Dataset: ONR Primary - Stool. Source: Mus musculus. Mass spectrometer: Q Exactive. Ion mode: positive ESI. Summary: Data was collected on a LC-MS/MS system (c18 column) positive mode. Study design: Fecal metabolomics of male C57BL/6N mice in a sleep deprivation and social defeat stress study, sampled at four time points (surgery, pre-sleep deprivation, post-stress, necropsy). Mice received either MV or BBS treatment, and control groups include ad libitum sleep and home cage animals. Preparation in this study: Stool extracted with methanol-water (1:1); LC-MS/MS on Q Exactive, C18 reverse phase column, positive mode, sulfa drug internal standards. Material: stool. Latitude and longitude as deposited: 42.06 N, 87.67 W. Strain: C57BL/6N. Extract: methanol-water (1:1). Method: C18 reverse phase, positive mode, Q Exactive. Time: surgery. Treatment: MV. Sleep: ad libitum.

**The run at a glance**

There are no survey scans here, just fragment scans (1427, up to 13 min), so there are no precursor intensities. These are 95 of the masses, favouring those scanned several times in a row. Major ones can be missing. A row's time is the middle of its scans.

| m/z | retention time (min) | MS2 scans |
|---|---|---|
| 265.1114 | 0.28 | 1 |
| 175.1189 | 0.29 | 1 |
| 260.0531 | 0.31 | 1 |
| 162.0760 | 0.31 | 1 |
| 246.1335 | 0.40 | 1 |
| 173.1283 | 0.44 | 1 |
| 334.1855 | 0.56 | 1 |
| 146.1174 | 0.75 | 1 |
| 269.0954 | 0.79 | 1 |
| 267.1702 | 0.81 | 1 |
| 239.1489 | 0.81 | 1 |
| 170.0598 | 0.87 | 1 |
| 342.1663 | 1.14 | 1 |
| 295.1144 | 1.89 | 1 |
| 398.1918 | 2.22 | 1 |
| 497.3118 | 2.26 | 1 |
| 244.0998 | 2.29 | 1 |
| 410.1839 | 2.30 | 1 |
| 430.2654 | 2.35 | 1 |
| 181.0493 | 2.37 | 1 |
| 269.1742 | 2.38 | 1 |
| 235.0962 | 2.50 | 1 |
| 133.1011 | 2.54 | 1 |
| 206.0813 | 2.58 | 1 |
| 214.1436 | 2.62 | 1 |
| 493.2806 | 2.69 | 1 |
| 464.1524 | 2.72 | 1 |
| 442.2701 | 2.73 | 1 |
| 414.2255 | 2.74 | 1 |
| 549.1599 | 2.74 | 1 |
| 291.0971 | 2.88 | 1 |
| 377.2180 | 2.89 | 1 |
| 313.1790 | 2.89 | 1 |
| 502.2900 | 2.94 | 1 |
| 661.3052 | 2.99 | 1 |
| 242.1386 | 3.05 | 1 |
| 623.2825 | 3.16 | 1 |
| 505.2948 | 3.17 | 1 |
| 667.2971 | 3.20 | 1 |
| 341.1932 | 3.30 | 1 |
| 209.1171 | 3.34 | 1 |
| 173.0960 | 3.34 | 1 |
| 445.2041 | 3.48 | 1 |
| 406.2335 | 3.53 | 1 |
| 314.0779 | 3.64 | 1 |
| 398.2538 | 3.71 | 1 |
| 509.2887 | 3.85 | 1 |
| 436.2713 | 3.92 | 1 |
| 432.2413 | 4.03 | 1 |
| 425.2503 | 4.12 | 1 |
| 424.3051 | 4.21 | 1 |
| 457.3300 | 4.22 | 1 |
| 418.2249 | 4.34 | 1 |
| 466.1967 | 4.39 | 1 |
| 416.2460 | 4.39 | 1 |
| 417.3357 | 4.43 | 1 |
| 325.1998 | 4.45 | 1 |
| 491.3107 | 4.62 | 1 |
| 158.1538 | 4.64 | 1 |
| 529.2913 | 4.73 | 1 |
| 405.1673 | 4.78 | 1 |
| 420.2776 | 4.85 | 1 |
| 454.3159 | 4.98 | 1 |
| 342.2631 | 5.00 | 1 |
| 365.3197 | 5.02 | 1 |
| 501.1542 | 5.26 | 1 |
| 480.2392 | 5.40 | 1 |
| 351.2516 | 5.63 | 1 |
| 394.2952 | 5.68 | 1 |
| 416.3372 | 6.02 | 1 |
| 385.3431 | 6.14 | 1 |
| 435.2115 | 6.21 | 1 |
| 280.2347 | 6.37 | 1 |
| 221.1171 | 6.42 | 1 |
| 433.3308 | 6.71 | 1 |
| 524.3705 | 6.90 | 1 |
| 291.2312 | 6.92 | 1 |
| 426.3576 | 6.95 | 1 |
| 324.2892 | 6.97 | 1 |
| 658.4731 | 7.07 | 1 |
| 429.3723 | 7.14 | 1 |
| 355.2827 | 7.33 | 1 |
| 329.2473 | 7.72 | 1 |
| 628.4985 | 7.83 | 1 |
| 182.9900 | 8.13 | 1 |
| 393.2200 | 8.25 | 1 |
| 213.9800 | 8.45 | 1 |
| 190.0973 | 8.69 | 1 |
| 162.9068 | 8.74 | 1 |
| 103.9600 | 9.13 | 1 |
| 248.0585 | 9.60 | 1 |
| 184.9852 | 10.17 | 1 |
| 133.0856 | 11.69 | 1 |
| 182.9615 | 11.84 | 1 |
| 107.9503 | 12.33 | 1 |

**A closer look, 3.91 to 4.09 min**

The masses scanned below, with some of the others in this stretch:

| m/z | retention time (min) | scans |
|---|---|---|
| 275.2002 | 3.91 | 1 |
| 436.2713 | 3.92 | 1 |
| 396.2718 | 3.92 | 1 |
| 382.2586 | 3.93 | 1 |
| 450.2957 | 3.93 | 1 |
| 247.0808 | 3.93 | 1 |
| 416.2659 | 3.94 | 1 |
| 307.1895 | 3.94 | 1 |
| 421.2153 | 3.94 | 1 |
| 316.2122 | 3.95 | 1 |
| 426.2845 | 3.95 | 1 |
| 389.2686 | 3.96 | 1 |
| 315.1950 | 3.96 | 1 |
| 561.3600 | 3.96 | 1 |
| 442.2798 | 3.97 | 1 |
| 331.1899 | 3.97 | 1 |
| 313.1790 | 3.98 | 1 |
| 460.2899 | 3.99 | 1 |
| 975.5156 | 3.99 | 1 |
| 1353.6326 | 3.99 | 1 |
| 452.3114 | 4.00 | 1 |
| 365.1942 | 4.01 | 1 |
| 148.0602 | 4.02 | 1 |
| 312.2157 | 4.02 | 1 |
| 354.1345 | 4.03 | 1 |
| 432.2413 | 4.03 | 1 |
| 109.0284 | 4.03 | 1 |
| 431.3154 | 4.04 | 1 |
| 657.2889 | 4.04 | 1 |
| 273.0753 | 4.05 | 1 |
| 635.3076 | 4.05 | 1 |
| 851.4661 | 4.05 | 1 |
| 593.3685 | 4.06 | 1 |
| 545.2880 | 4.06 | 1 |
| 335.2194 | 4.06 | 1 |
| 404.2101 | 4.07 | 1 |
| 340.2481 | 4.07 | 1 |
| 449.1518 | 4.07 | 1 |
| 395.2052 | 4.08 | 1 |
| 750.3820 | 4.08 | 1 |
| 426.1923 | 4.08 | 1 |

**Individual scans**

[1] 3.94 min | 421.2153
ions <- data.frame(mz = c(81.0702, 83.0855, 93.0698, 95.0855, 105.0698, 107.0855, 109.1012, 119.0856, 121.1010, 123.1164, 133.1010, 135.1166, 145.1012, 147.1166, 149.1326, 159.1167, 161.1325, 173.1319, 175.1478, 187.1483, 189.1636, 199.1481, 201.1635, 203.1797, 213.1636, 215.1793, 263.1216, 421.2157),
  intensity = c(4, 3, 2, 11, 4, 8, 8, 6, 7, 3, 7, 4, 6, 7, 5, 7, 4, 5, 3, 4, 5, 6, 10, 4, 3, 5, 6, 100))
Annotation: Tentative formulas, best first: C30H29O2+ 0.56; C22H33N2O4S+ 0.35. Under C30H29O2+: peaks explained: 213.1636 C16H21+, 201.1635 C15H21+, 199.1481 C15H19+, 189.1636 C14H21+, 187.1483 C14H19+, 175.1478 C13H19+, 173.1319 C13H17+, 161.1325 C12H17+, 159.1167 C12H15+, 149.1326 C11H17+, 147.1166 C11H15+, 145.1012 C11H13+, 135.1166 C10H15+, 133.1010 C10H13+, 123.1164 C9H15+, 121.1010 C9H13+, 119.0856 C9H11+, 109.1012 C8H13+, 107.0855 C8H11+, 105.0698 C8H9+, 95.0855 C7H11+, 93.0698 C7H9+, 83.0855 C6H11+, 81.0702 C6H9+. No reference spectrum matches.

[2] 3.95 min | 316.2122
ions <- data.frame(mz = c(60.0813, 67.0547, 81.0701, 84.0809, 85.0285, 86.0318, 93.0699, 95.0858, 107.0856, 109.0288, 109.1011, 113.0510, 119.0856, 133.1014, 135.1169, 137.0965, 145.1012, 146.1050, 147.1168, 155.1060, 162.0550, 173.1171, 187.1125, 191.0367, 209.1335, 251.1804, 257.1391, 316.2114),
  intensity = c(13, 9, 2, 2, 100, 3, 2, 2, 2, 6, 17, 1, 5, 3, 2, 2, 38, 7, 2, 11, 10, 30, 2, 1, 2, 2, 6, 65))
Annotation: Level 3: CAR 9:1;O | C16H29NO5 | [M+H]+.
Peak assignments:
m/z 60.0813 C3H10N+
m/z 67.0547 C5H7+
m/z 85.0285 C4H5O2+
m/z 109.0288 C6H5O2+
m/z 109.1011 C8H13+
m/z 119.0856 C9H11+
m/z 145.1012 C11H13+
m/z 155.1060 C9H15O2+
m/z 162.0550 C9H8NO2+
m/z 173.1171 C9H17O3+
m/z 257.1391 C13H21O5+ loss of C3H9N
m/z 316.2114 C16H30NO5+ (precursor)

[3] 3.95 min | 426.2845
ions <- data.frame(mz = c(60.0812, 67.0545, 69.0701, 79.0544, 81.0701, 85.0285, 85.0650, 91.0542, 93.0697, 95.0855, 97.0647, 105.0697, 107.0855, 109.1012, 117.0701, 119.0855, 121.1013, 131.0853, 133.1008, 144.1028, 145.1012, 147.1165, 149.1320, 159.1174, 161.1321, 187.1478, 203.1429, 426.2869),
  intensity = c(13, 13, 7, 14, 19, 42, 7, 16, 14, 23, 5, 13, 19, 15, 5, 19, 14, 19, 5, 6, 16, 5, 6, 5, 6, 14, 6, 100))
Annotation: CAR 16:3;O2, C23H39NO6, [M+H]+; acylcarnitine by its class-specific fragments.
Peak assignments:
m/z 60.0812 C3H10N+
m/z 67.0545 C5H7+
m/z 69.0701 C5H9+
m/z 79.0544 C6H7+
m/z 81.0701 C6H9+
m/z 85.0285 C4H5O2+
m/z 85.0650 C5H9O+
m/z 91.0542 C7H7+
m/z 93.0697 C7H9+
m/z 95.0855 C7H11+
m/z 97.0647 C6H9O+
m/z 105.0697 C8H9+
m/z 107.0855 C8H11+
m/z 109.1012 C8H13+
m/z 117.0701 C9H9+
m/z 119.0855 C9H11+
m/z 121.1013 C9H13+
m/z 131.0853 C10H11+
m/z 133.1008 C10H13+
m/z 144.1028 C7H14NO2+
m/z 145.1012 C11H13+
m/z 147.1165 C11H15+
m/z 149.1320 C11H17+
m/z 159.1174 C12H15+
m/z 161.1321 C12H17+
m/z 187.1478 C14H19+
m/z 203.1429 C14H19O+
m/z 426.2869 C23H40NO6+ (precursor)

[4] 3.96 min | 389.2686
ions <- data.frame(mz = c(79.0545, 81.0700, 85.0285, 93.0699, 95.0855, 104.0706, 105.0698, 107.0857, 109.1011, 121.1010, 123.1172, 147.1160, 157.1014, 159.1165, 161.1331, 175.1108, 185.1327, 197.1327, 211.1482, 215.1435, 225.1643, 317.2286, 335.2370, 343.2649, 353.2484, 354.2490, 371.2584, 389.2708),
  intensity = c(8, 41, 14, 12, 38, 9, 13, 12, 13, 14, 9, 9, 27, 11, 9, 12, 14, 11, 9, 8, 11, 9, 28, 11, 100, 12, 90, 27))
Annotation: C24H37O4+; most likely C24H40O6 as [M+H-2H2O]+. No structure assigned. Likely class: Steroids and steroid derivatives.
Possible structures (probability):
3beta,7alpha,12alpha-Trihydroxychol-5-en-24-oic Acid, CC(CCC(=O)O)C1CCC2C3C(O)C=C4CC(O)CCC4(C)C3CC(O)C12C as [M+H-H2O]+: 0.11
CC(CCC(=O)O)C1CCC2C3C(O)C(O)C4CC(O)CCC4(C)C3CC(O)C12C as [M+H-2H2O]+: 0.05
CC(CCC(=O)O)C1CCC2C3C(=O)C(O)C4CC(O)CCC4(C)C3CCC12C as [M+H-H2O]+: 0.04
other: 0.80
Peak assignments:
m/z 79.0545 C6H7+
m/z 81.0700 C6H9+
m/z 85.0285 C4H5O2+
m/z 93.0699 C7H9+
m/z 95.0855 C7H11+
m/z 105.0698 C8H9+
m/z 107.0857 C8H11+
m/z 109.1011 C8H13+
m/z 121.1010 C9H13+
m/z 123.1172 C9H15+
m/z 147.1160 C11H15+
m/z 157.1014 C12H13+
m/z 159.1165 C12H15+
m/z 161.1331 C12H17+
m/z 175.1108 C12H15O+
m/z 185.1327 C14H17+
m/z 197.1327 C15H17+
m/z 211.1482 C16H19+
m/z 215.1435 C15H19O+
m/z 225.1643 C17H21+
m/z 335.2370 C24H31O+ loss of 3 H2O
m/z 353.2484 C24H33O2+ loss of 2 H2O
m/z 371.2584 C24H35O3+ loss of H2O
m/z 389.2708 C24H37O4+ (precursor)

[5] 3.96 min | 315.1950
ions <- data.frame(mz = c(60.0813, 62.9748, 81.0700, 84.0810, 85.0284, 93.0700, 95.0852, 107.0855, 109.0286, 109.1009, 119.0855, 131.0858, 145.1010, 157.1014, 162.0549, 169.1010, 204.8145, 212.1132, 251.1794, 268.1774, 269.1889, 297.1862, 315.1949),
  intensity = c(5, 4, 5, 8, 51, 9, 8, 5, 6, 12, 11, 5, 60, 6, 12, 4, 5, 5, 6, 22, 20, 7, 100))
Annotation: Mass differences fit CH2O2 to 269.1889, CH2O2 + H2O to 251.1794. Small ions: 169.1010 C13H13+, 157.1014 C12H13+, 145.1010 C11H13+, 131.0858 C10H11+, 119.0855 C9H11+, 109.1009 C8H13+, 109.0286 C6H5O2+, 107.0855 C8H11+, 95.0852 C7H11+, 93.0700 C7H9+, 85.0284 C4H5O2+, 84.0810 C5H10N+, 81.0700 C6H9+, 60.0813 C3H10N+. Commonly read as 85.0284 (the acylcarnitine marker), though other structures fit. No formula scored well. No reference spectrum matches.

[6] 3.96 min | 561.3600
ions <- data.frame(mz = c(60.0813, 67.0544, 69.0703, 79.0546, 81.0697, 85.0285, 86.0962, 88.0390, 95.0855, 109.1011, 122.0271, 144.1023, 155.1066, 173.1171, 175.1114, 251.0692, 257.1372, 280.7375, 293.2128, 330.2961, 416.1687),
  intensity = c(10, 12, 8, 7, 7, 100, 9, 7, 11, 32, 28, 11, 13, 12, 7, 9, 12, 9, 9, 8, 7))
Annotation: Small ions: 173.1171 C9H17O3+, 155.1066 C9H15O2+, 144.1023 C7H14NO2+, 109.1011 C8H13+, 95.0855 C7H11+, 88.0390 C3H6NO2+, 86.0962 C5H12N+, 85.0285 C4H5O2+, 81.0697 C6H9+, 79.0546 C6H7+, 69.0703 C5H9+, 67.0544 C5H7+, 60.0813 C3H10N+. Commonly read as 85.0285 (the acylcarnitine marker), though other structures fit. No formula scored well. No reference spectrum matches.

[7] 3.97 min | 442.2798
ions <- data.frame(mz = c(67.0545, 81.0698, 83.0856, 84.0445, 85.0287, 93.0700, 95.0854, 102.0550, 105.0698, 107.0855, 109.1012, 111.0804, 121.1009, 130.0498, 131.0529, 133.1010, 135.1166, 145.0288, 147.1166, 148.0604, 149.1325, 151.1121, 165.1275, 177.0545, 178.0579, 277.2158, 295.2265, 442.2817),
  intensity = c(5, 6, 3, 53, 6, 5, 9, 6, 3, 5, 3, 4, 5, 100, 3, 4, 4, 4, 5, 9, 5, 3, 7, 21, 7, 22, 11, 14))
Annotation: Best ion formula, uncertain: C23H40NO7+.
Peak assignments:
m/z 67.0545 C5H7+
m/z 81.0698 C6H9+
m/z 84.0445 C4H6NO+
m/z 85.0287 C4H5O2+
m/z 93.0700 C7H9+
m/z 95.0854 C7H11+
m/z 102.0550 C4H8NO2+
m/z 107.0855 C8H11+
m/z 121.1009 C9H13+
m/z 130.0498 C5H8NO3+
m/z 135.1166 C10H15+
m/z 145.0288 C9H5O2+
m/z 147.1166 C11H15+
m/z 148.0604 C5H10NO4+
m/z 149.1325 C11H17+
m/z 165.1275 C11H17O+
m/z 177.0545 C10H9O3+
m/z 277.2158 C18H29O2+
m/z 295.2265 C18H31O3+
m/z 442.2817 C23H40NO7+ (precursor)

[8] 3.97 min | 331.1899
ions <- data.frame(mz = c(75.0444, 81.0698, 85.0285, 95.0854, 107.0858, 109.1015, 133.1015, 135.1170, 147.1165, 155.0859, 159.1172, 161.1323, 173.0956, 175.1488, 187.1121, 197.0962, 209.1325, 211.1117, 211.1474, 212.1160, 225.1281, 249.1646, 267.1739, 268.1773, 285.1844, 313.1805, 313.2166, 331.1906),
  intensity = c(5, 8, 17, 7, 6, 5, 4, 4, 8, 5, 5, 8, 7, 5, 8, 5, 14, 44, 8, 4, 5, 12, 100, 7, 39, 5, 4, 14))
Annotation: [M+H]+ of C20H26O4; a weak lead is 15-Hydroxy-7-oxodehydroabietic acid, CC(C)(O)c1ccc2c(c1)C(=O)CC1C(C)(C(=O)O)CCCC21C or something close to it.
Possible structures for C20H26O4 [M+H]+ (probability):
15-Hydroxy-7-oxodehydroabietic acid, CC(C)(O)c1ccc2c(c1)C(=O)CC1C(C)(C(=O)O)CCCC21C: 0.24
C=C(CO)c1ccc2c(c1)C(O)CC1C(C)(C(=O)O)CCCC21C: 0.12
other: 0.64
Peak assignments:
m/z 75.0444 C3H7O2+
m/z 81.0698 C6H9+
m/z 85.0285 C4H5O2+
m/z 95.0854 C7H11+
m/z 107.0858 C8H11+
m/z 109.1015 C8H13+
m/z 133.1015 C10H13+
m/z 135.1170 C10H15+
m/z 147.1165 C11H15+
m/z 155.0859 C12H11+
m/z 159.1172 C12H15+
m/z 161.1323 C12H17+
m/z 173.0956 C12H13O+
m/z 175.1488 C13H19+
m/z 187.1121 C13H15O+
m/z 197.0962 C14H13O+
m/z 209.1325 C16H17+
m/z 211.1117 C15H15O+
m/z 211.1474 C16H19+
m/z 225.1281 C16H17O+
m/z 249.1646 C19H21+
m/z 267.1739 C19H23O+ loss of CH2O2 + H2O
m/z 285.1844 C19H25O2+ loss of CH2O2
m/z 313.1805 C20H25O3+ loss of H2O
m/z 331.1906 C20H27O4+ (precursor)

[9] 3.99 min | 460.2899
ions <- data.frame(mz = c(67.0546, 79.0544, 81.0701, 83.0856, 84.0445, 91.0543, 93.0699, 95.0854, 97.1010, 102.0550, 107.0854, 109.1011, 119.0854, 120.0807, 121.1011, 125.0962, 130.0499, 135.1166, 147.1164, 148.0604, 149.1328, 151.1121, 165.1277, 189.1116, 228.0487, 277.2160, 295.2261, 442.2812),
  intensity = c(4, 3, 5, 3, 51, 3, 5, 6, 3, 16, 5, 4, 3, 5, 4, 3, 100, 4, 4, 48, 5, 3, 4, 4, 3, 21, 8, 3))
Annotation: C23H42NO8+; most likely C23H41NO8 as [M+H]+. No structure assigned. Likely class: Carboxylic acids and derivatives.
Peak assignments:
m/z 67.0546 C5H7+
m/z 81.0701 C6H9+
m/z 84.0445 C4H6NO+
m/z 93.0699 C7H9+
m/z 95.0854 C7H11+
m/z 102.0550 C4H8NO2+
m/z 107.0854 C8H11+
m/z 120.0807 C8H10N+
m/z 130.0499 C5H8NO3+
m/z 148.0604 C5H10NO4+
m/z 149.1328 C11H17+
m/z 277.2160 C18H29O2+
m/z 295.2261 C18H31O3+

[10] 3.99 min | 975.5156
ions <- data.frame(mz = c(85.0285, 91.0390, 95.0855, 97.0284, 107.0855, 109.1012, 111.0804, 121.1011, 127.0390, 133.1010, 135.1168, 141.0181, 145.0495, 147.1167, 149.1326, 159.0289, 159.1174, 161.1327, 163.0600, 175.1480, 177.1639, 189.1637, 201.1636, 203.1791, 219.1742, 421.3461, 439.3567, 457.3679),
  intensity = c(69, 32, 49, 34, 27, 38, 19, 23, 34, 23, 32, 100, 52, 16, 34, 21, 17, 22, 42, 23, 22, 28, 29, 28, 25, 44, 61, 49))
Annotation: Ion formula C48H79O20+; adduct and structure open.
Peak assignments:
m/z 85.0285 C4H5O2+
m/z 91.0390 C3H7O3+
m/z 95.0855 C7H11+
m/z 97.0284 C5H5O2+
m/z 107.0855 C8H11+
m/z 109.1012 C8H13+
m/z 111.0804 C7H11O+
m/z 121.1011 C9H13+
m/z 127.0390 C6H7O3+
m/z 133.1010 C10H13+
m/z 135.1168 C10H15+
m/z 141.0181 C6H5O4+
m/z 145.0495 C6H9O4+
m/z 147.1167 C11H15+
m/z 149.1326 C11H17+
m/z 159.0289 C6H7O5+
m/z 159.1174 C12H15+
m/z 161.1327 C12H17+
m/z 163.0600 C6H11O5+
m/z 175.1480 C13H19+
m/z 177.1639 C13H21+
m/z 189.1637 C14H21+
m/z 201.1636 C15H21+
m/z 203.1791 C15H23+
m/z 219.1742 C15H23O+
m/z 421.3461 C30H45O+
m/z 439.3567 C30H47O2+
m/z 457.3679 C30H49O3+

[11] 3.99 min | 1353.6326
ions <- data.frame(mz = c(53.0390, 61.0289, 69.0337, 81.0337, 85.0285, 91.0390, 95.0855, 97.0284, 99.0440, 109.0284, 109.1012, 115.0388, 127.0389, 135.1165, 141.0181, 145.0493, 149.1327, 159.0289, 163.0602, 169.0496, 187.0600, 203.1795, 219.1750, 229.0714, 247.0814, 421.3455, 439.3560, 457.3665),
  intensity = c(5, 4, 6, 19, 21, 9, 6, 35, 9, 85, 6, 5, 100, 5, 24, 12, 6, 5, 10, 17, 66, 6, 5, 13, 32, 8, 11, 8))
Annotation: Best ion formula, uncertain: C63H101O31+.
Peak assignments:
m/z 53.0390 C4H5+
m/z 61.0289 C2H5O2+
m/z 69.0337 C4H5O+
m/z 81.0337 C5H5O+
m/z 85.0285 C4H5O2+
m/z 91.0390 C3H7O3+
m/z 95.0855 C7H11+
m/z 97.0284 C5H5O2+
m/z 99.0440 C5H7O2+
m/z 109.0284 C6H5O2+
m/z 109.1012 C8H13+
m/z 115.0388 C5H7O3+
m/z 127.0389 C6H7O3+
m/z 135.1165 C10H15+
m/z 141.0181 C6H5O4+
m/z 145.0493 C6H9O4+
m/z 149.1327 C11H17+
m/z 159.0289 C6H7O5+
m/z 163.0602 C6H11O5+
m/z 169.0496 C8H9O4+
m/z 187.0600 C8H11O5+
m/z 203.1795 C15H23+
m/z 219.1750 C15H23O+
m/z 229.0714 C10H13O6+
m/z 247.0814 C10H15O7+
m/z 421.3455 C30H45O+
m/z 439.3560 C30H47O2+
m/z 457.3665 C30H49O3+

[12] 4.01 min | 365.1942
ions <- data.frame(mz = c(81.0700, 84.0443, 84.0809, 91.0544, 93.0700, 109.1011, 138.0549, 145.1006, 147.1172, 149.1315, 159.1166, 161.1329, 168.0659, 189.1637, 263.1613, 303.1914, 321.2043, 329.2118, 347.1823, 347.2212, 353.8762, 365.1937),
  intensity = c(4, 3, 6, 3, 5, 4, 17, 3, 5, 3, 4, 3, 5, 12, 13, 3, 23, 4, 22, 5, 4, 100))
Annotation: Mass differences fit CO2 to 321.2043. Small ions: 161.1329 C12H17+, 159.1166 C12H15+, 147.1172 C11H15+, 145.1006 C11H13+, 138.0549 C7H8NO2+, 109.1011 C8H13+, 93.0700 C7H9+, 91.0544 C7H7+, 84.0809 C5H10N+, 84.0443 C4H6NO+, 81.0700 C6H9+. Commonly read as 84.0809 (lysine or pipecolate immonium), though other structures fit. No formula scored well. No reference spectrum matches.

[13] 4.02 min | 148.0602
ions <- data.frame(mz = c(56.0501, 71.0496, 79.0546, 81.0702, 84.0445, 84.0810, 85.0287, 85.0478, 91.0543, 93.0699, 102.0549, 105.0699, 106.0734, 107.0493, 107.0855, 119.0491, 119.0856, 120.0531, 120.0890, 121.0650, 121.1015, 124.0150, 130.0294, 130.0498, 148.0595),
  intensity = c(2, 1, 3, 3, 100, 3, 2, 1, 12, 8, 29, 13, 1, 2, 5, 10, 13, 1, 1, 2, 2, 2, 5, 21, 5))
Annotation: [M+H]+ of C5H9NO4, probably glutamic acid, NC(CCC(=O)O)C(=O)O. Likely class: Carboxylic acids and derivatives. A better scan would help confirm this.
Possible structures for C5H9NO4 [M+H]+ (probability):
glutamic acid, NC(CCC(=O)O)C(=O)O: 0.90
other: 0.10
Peak assignments:
m/z 84.0445 C4H6NO+ loss of CH2O2 + H2O
m/z 102.0549 C4H8NO2+ loss of CH2O2
m/z 130.0498 C5H8NO3+ loss of H2O
m/z 148.0595 C5H10NO4+ (precursor)

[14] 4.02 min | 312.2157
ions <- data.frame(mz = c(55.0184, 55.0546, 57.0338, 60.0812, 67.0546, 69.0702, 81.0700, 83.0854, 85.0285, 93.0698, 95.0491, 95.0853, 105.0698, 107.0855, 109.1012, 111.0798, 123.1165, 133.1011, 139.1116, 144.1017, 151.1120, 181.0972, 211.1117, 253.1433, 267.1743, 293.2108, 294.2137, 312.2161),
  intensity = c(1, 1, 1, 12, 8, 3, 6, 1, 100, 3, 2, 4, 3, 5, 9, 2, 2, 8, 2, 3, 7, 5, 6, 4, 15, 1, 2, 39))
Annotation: acylcarnitine; CAR 10:2; C17H29NO4; [M+H]+.
Peak assignments:
m/z 60.0812 C3H10N+
m/z 67.0546 C5H7+
m/z 81.0700 C6H9+
m/z 85.0285 C4H5O2+
m/z 107.0855 C8H11+
m/z 109.1012 C8H13+
m/z 133.1011 C10H13+
m/z 151.1120 C10H15O+
m/z 312.2161 C17H30NO4+ (precursor)

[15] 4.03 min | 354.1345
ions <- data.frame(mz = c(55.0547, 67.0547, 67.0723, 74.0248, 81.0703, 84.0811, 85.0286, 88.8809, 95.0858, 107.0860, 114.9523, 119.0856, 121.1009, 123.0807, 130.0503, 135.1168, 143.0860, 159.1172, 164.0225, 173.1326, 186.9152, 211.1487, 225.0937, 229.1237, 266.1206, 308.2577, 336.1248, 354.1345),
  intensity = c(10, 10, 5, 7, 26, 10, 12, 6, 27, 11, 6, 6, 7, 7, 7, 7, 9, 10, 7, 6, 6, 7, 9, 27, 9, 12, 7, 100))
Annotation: Mass differences fit H2O to 336.1248. Small ions: 173.1326 C13H17+, 159.1172 C12H15+, 143.0860 C11H11+, 135.1168 C10H15+, 130.0503 C5H8NO3+, 123.0807 C8H11O+, 121.1009 C9H13+, 119.0856 C9H11+, 107.0860 C8H11+, 95.0858 C7H11+, 85.0286 C4H5O2+, 84.0811 C5H10N+, 81.0703 C6H9+, 67.0547 C5H7+, 55.0547 C4H7+. Commonly read as 84.0811 (lysine or pipecolate immonium), though other structures fit. No formula scored well. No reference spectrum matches.

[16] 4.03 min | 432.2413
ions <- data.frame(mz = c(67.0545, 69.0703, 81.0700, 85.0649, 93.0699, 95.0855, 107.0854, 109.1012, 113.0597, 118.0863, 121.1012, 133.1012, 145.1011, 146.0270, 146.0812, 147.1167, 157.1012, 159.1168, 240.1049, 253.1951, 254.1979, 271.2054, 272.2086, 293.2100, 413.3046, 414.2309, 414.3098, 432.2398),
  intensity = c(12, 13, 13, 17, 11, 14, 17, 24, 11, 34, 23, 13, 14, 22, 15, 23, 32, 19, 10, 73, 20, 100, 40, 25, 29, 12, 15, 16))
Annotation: Mass differences fit H2O to 414.2309. Small ions: 159.1168 C12H15+, 157.1012 C12H13+, 147.1167 C11H15+, 146.0812 C6H12NO3+, 145.1011 C11H13+, 133.1012 C10H13+, 121.1012 C9H13+, 118.0863 C5H12NO2+, 113.0597 C6H9O2+, 109.1012 C8H13+, 107.0854 C8H11+, 95.0855 C7H11+, 93.0699 C7H9+, 85.0649 C5H9O+, 81.0700 C6H9+, 69.0703 C5H9+, 67.0545 C5H7+. No formula scored well. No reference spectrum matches.

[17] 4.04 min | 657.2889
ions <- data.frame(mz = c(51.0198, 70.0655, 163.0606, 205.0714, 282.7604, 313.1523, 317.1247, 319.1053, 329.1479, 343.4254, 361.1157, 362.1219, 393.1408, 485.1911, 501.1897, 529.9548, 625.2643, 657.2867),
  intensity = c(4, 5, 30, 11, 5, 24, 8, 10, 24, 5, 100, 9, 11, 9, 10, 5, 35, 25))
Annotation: C34H42N4NaO8+; most likely C34H42N4O8 as [M+Na]+. No structure assigned.
Peak assignments:
m/z 70.0655 C4H8N+
m/z 313.1523 C16H22N2NaO3+
m/z 319.1053 C17H16N2NaO3+
m/z 361.1157 C19H18N2NaO4+
m/z 625.2643 C33H38N4NaO7+ loss of CH4O
m/z 657.2867 C34H42N4NaO8+ (precursor)

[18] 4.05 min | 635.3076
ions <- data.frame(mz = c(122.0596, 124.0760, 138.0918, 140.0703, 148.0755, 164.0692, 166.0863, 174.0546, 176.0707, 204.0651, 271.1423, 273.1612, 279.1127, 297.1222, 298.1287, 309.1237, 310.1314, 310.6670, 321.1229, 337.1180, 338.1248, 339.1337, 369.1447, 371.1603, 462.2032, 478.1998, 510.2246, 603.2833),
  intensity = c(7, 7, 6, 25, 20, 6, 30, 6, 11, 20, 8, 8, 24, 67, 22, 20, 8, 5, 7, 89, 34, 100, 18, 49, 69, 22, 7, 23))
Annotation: Comes out with scan 17, and together they fit one molecule, C34H42N4O8, as [M+Na]+ there and [M+H]+ here. The ion is then C34H43N4O8+.
Possible structures for C34H42N4O8 [M+H]+ (probability):
CCC1=C(C)C(Cc2[nH]c(C3c4[nH]c(CC5NC(=O)C(C)=C5CCO)c(C)c4C(=O)C3C(=O)OC)c(CCC(=O)O)c2C)NC1=O (in silico): 0.12
other: 0.88
Peak assignments:
m/z 122.0596 C7H8NO+
m/z 124.0760 C7H10NO+
m/z 138.0918 C8H12NO+
m/z 140.0703 C7H10NO2+
m/z 148.0755 C9H10NO+
m/z 166.0863 C9H12NO2+
m/z 174.0546 C10H8NO2+
m/z 176.0707 C10H10NO2+
m/z 204.0651 C11H10NO3+
m/z 279.1127 C17H15N2O2+
m/z 297.1222 C17H17N2O3+
m/z 298.1287 C14H20NO6+
m/z 309.1237 C18H17N2O3+
m/z 321.1229 C19H17N2O3+
m/z 337.1180 C19H17N2O4+
m/z 338.1248 C19H18N2O4+•
m/z 339.1337 C19H19N2O4+
m/z 369.1447 C20H21N2O5+
m/z 371.1603 C20H23N2O5+
m/z 462.2032 C26H28N3O5+
m/z 478.1998 C31H28NO4+
m/z 603.2833 C33H39N4O7+ loss of CH4O

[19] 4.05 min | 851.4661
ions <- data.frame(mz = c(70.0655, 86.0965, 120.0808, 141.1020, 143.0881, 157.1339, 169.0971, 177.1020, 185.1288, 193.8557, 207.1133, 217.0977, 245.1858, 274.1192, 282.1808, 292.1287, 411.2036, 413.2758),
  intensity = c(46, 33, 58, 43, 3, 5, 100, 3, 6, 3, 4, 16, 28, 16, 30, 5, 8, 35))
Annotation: Ion formula C43H63N8O10+; adduct and structure open.
Peak assignments:
m/z 70.0655 C4H8N+
m/z 86.0965 C5H12N+
m/z 120.0808 C8H10N+
m/z 141.1020 C7H13N2O+
m/z 157.1339 C8H17N2O+
m/z 169.0971 C8H13N2O2+
m/z 185.1288 C9H17N2O2+
m/z 207.1133 C11H15N2O2+
m/z 217.0977 C12H13N2O2+
m/z 245.1858 C12H25N2O3+
m/z 274.1192 C14H16N3O3+
m/z 282.1808 C14H24N3O3+
m/z 292.1287 C14H18N3O4+

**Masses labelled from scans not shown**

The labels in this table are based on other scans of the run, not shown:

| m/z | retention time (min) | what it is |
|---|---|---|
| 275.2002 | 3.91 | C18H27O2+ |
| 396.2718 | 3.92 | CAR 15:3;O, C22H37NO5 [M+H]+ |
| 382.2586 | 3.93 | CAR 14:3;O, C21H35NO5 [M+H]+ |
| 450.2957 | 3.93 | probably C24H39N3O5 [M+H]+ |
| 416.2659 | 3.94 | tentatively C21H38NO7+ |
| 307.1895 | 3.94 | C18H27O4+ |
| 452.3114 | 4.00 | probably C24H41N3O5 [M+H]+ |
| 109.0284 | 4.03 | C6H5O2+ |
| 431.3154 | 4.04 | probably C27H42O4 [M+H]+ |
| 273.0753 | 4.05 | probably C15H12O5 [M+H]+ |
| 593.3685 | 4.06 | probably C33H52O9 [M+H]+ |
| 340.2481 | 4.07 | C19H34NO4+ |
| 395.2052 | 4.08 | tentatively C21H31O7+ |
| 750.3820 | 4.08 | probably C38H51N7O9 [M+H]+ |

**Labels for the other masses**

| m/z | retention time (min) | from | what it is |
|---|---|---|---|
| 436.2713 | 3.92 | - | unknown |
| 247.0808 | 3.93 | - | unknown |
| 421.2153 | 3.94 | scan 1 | unknown |
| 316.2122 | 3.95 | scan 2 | CAR 9:1;O, C16H29NO5 [M+H]+ |
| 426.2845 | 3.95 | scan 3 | CAR 16:3;O2, C23H39NO6 [M+H]+ |
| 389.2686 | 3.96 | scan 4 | probably C24H40O6 [M+H-2H2O]+ |
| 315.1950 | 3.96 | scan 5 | unknown |
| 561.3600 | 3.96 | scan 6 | unknown |
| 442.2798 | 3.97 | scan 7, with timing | probably [M+H-H2O]+ of the molecule that gives 460.2899 (C23H41NO8) |
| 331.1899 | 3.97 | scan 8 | tentatively 15-Hydroxy-7-oxodehydroabietic acid or an isomer, C20H26O4 [M+H]+ |
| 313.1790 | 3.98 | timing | probably [M+H-H2O]+ of the molecule that gives 331.1899 (tentatively 15-Hydroxy-7-oxodehydroabietic acid or an isomer) |
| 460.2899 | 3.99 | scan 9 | probably C23H41NO8 [M+H]+ |
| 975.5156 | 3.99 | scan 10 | C48H79O20+ |
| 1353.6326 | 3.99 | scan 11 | tentatively C63H101O31+ |
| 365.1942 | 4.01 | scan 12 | unknown |
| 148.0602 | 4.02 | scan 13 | likely glutamic acid, C5H9NO4 [M+H]+ |
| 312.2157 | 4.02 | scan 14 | CAR 10:2, C17H29NO4 [M+H]+ |
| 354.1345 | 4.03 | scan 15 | unknown |
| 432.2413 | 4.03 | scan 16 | unknown |
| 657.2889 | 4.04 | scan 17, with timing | probably [M+Na]+ of the molecule that gives 635.3076 (C34H42N4O8) |
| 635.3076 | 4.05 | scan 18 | probably C34H42N4O8 [M+H]+ |
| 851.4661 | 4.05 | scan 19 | C43H63N8O10+ |
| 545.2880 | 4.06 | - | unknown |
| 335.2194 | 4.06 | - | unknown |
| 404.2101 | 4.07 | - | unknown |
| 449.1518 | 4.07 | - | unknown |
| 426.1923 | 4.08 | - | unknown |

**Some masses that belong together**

- At 3.97 min, 2 masses probably come from one molecule, tentatively 15-Hydroxy-7-oxodehydroabietic acid or an isomer (C20H26O4): 331.1899 [M+H]+ and 313.1790 [M+H-H2O]+.
- At 3.99 min, 2 masses probably come from one molecule, C23H41NO8: 460.2899 [M+H]+ and 442.2798 [M+H-H2O]+.
- At 4.05 min, 2 masses probably come from one molecule, C34H42N4O8: 635.3076 [M+H]+ and 657.2889 [M+Na]+.